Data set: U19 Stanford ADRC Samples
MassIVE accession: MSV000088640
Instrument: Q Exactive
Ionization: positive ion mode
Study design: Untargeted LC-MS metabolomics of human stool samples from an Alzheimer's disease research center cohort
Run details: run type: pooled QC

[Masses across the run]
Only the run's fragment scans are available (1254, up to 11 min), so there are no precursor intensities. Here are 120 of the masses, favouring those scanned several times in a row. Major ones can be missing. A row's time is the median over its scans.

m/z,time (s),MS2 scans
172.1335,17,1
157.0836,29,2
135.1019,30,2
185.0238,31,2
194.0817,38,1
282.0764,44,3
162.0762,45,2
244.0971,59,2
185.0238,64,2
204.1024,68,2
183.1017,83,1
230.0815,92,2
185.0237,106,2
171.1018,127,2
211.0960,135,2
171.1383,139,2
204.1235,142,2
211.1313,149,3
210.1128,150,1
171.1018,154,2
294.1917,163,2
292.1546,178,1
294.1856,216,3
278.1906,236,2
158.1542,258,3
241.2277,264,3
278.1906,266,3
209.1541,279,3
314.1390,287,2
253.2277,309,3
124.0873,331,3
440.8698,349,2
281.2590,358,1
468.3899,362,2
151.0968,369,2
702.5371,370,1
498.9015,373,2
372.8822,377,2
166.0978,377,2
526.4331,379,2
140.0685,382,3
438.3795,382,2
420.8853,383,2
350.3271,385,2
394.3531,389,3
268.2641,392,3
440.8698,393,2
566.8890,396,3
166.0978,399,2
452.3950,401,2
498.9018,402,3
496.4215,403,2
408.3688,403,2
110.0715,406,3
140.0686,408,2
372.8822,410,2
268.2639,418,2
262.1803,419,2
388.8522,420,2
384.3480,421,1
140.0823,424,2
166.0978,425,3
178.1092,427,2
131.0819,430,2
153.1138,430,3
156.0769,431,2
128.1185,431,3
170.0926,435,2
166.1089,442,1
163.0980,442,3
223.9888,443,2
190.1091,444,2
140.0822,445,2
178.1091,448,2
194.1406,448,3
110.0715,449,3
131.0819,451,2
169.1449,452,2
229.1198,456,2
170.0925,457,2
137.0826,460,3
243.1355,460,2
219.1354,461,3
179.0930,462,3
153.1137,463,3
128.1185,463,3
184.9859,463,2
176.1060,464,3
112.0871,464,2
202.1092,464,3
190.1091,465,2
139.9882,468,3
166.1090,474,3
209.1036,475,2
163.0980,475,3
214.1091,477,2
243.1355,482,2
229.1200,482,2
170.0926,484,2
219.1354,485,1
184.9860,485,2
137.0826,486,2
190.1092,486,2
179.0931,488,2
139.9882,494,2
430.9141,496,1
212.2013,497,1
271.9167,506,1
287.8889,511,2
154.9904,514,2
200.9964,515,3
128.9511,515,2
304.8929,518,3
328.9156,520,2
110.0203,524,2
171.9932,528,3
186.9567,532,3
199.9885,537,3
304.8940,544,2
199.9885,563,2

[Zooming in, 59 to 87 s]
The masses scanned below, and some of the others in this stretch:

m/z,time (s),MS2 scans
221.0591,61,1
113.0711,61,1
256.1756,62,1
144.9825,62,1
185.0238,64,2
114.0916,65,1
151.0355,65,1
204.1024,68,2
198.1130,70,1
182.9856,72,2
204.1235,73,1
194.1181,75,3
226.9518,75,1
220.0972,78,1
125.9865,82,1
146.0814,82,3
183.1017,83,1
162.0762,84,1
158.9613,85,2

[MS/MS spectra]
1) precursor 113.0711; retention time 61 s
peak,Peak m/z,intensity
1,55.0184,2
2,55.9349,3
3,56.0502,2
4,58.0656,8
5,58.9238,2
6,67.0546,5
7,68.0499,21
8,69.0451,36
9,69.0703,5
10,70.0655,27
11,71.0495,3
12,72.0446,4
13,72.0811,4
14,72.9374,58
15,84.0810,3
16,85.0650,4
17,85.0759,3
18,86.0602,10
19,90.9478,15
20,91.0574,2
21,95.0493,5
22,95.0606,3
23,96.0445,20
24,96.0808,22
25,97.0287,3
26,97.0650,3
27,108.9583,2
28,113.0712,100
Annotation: Tentative composition C5H9N2O+. May be an in-source fragment.
Annotated peaks:
- m/z 55.0184 C3H3O+
- m/z 58.0656 C3H8N+
- m/z 68.0499 C4H6N+
- m/z 69.0451 C3H5N2+
- m/z 70.0655 C4H8N+
- m/z 72.0446 C3H6NO+
- m/z 85.0759 C4H9N2+
- m/z 86.0602 C4H8NO+
- m/z 95.0606 C5H7N2+
- m/z 96.0445 C5H6NO+
- m/z 113.0712 C5H9N2O+ (precursor)

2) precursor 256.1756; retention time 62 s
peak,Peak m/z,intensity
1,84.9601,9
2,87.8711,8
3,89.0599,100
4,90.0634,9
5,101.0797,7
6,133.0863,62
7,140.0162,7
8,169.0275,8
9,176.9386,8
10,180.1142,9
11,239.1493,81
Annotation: Likely pentaethylene glycol, OCCOCCOCCOCCOCCO (C10H22O6, [M+NH4]+). Likely class: Organooxygen compounds.
Annotated peaks:
- m/z 89.0599 C4H9O2+ from *CCOCCO
- m/z 133.0863 C6H13O3+ from *CCOCCOCCO
- m/z 239.1493 C10H23O6+
Candidates for C10H22O6 [M+NH4]+, with the chance of each:
- pentaethylene glycol, OCCOCCOCCOCCOCCO: 0.88
- something else: 0.12

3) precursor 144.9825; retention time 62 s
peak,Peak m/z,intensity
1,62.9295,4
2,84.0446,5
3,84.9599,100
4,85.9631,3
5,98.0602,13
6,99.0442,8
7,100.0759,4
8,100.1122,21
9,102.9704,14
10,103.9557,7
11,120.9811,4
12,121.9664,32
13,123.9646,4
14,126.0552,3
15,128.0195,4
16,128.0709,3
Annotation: Reads as inorganic or metal-containing ion.

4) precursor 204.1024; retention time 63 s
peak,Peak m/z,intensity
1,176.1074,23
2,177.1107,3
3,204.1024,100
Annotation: Tentative composition C12H14NO2+.
Annotated peaks:
- m/z 176.1074 C11H14NO+
- m/z 204.1024 C12H14NO2+ (precursor)

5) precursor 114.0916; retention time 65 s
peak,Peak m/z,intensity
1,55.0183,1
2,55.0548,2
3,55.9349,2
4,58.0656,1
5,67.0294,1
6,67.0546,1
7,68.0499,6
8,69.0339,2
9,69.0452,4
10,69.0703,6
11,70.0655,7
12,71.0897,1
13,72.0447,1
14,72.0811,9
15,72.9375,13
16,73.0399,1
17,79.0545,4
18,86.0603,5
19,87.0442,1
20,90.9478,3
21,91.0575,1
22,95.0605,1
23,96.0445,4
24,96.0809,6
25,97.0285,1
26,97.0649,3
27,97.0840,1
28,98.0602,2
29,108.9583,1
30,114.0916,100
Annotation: Likely formula C6H11NO ([M+H]+, ion C6H12NO+).
Annotated peaks:
- m/z 55.0183 C3H3O+
- m/z 55.0548 C4H7+
- m/z 58.0656 C3H8N+
- m/z 67.0546 C5H7+
- m/z 68.0499 C4H6N+
- m/z 69.0339 C4H5O+
- m/z 69.0703 C5H9+
- m/z 70.0655 C4H8N+
- m/z 72.0447 C3H6NO+
- m/z 72.0811 C4H10N+
- m/z 79.0545 C6H7+
- m/z 86.0603 C4H8NO+
- m/z 96.0809 C6H10N+
- m/z 97.0649 C6H9O+
- m/z 98.0602 C5H8NO+
- m/z 114.0916 C6H12NO+ (precursor)
Candidates for C6H11NO [M+H]+, with the chance of each:
- Caprolactam, OC1=NCCCCC1: 0.26
- 3-iminohexan-2-one, CCCC(=N)C(C)=O: 0.05
- something else: 0.69

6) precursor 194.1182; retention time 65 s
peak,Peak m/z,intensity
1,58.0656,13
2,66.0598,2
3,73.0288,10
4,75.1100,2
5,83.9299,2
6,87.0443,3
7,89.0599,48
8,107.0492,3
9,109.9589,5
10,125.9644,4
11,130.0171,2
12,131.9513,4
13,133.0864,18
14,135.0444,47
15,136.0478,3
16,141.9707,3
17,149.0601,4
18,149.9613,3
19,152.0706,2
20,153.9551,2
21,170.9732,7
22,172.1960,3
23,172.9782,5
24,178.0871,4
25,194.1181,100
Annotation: Tentative composition C11H16NO2+.
Annotated peaks:
- m/z 58.0656 C3H8N+
- m/z 73.0288 C3H5O2+
- m/z 87.0443 C4H7O2+
- m/z 107.0492 C7H7O+
- m/z 135.0444 C8H7O2+
- m/z 149.0601 C9H9O2+
- m/z 152.0706 C8H10NO2+
- m/z 178.0871 C10H12NO2+
- m/z 194.1181 C11H16NO2+ (precursor)
Candidates for C11H16NO2 [M]+, with the chance of each:
- (3-carboxyphenyl)methyl-trimethylazanium, C[N+](C)(C)Cc1cccc(C(=O)O)c1: 0.30
- (4-carboxyphenyl)methyl-trimethylazanium, C[N+](C)(C)Cc1ccc(C(=O)O)cc1: 0.05
- something else: 0.65

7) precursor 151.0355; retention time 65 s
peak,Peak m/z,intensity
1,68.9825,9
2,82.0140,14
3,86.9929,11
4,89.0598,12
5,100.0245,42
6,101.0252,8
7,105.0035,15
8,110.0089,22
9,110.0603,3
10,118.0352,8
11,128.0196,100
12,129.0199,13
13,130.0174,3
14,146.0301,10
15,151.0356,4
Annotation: Likely magnesium adduct ion: MgC5H7N2O2+.

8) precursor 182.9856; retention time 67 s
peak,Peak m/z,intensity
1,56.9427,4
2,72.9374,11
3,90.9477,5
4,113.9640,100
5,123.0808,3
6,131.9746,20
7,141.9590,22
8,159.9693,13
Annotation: Reads as inorganic or metal-containing ion.

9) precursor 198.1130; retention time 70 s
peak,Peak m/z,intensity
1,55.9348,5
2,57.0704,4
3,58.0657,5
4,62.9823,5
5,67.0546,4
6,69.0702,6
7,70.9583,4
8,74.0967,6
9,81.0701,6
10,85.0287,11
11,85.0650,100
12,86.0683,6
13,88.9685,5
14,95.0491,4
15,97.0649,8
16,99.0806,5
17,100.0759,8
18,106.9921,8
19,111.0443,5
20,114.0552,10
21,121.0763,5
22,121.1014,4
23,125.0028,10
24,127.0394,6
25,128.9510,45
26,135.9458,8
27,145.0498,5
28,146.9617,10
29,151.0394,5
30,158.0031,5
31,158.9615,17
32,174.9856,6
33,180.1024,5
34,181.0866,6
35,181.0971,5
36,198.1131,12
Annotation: Composition C10H16NO3+; not identified further. This scan alone may not settle the call.
Annotated peaks:
- m/z 58.0657 C3H8N+
- m/z 67.0546 C5H7+
- m/z 69.0702 C5H9+
- m/z 74.0967 C4H12N+
- m/z 81.0701 C6H9+
- m/z 85.0287 C4H5O2+
- m/z 85.0650 C5H9O+
- m/z 97.0649 C6H9O+
- m/z 99.0806 C6H11O+
- m/z 100.0759 C5H10NO+
- m/z 111.0443 C6H7O2+
- m/z 114.0552 C5H8NO2+
- m/z 121.1014 C9H13+
- m/z 127.0394 C6H7O3+
- m/z 180.1024 C10H14NO2+
- m/z 181.0866 C10H13O3+
- m/z 198.1131 C10H16NO3+ (precursor)

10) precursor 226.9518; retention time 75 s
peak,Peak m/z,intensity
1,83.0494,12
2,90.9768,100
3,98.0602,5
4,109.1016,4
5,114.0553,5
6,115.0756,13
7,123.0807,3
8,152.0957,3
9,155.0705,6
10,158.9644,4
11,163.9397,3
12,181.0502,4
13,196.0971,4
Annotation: Reads as salt cluster ion. This scan alone may not settle the call.

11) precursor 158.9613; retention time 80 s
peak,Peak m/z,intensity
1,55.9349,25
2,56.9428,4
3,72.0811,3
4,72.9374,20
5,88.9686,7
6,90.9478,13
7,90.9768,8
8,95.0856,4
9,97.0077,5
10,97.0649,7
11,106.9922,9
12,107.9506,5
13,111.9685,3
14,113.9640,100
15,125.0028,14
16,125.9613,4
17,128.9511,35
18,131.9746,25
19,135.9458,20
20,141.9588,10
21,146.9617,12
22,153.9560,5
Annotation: Reads as salt cluster ion.

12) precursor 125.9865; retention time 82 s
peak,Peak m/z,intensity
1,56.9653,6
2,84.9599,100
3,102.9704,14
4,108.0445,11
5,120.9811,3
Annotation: Likely calcium adduct ion: CaC3H4NO2+.

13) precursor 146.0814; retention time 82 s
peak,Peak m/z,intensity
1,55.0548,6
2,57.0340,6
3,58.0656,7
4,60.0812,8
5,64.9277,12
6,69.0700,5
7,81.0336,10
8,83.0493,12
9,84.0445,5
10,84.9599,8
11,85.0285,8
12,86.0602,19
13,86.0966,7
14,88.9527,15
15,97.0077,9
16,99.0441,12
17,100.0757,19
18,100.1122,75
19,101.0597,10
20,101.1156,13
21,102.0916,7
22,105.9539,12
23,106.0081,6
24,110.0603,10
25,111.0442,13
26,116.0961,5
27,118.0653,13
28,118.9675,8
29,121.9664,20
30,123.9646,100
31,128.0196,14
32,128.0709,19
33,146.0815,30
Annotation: Likely formula C6H11NO3 ([M+H]+, ion C6H12NO3+). Some main peaks are unassigned, so the spectrum may be mixed.

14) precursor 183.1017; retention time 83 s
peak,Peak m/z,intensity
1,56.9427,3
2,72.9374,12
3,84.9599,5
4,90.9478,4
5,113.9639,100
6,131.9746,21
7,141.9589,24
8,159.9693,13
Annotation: Reads as inorganic or metal-containing ion.

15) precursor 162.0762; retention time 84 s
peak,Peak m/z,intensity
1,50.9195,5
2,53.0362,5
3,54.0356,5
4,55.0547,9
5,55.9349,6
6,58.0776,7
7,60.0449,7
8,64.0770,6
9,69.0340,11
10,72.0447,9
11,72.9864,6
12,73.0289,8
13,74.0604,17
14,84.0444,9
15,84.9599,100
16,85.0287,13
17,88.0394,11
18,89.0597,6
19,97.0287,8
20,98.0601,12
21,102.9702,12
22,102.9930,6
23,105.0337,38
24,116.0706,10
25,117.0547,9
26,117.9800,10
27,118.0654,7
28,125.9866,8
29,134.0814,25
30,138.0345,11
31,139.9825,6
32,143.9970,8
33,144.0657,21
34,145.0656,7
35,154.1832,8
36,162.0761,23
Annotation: Composition C6H12NO4+; not identified further.

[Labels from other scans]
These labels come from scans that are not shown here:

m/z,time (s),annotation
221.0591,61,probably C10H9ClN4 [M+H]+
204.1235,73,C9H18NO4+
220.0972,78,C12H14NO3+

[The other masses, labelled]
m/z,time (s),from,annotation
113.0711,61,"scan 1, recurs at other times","tentatively C5H9N2O+ (perhaps background, or a peak's tail)"
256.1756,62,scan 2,"likely pentaethylene glycol, C10H22O6 [M+NH4]+, usually a lab contaminant"
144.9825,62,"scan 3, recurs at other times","probably an inorganic or metal-containing ion (perhaps background, or a peak's tail)"
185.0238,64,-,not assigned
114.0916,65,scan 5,probably C6H11NO [M+H]+
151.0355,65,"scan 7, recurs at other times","probably a magnesium adduct ion (perhaps background, or a peak's tail)"
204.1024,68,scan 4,tentatively C12H14NO2+
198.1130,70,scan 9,probably C10H16NO3+
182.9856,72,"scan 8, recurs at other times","probably an inorganic or metal-containing ion (perhaps background, or a peak's tail)"
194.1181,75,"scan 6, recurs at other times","tentatively C11H16NO2+ (perhaps background, or a peak's tail)"
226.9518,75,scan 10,probably a salt cluster ion
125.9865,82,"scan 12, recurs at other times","probably a calcium adduct ion (perhaps background, or a peak's tail)"
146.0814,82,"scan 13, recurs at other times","probably C6H11NO3 [M+H]+ (the spectrum may be mixed) (perhaps background, or a peak's tail)"
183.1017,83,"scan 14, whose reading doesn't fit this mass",not assigned
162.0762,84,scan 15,probably C6H12NO4+
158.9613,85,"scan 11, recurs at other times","probably a salt cluster ion (perhaps background, or a peak's tail)"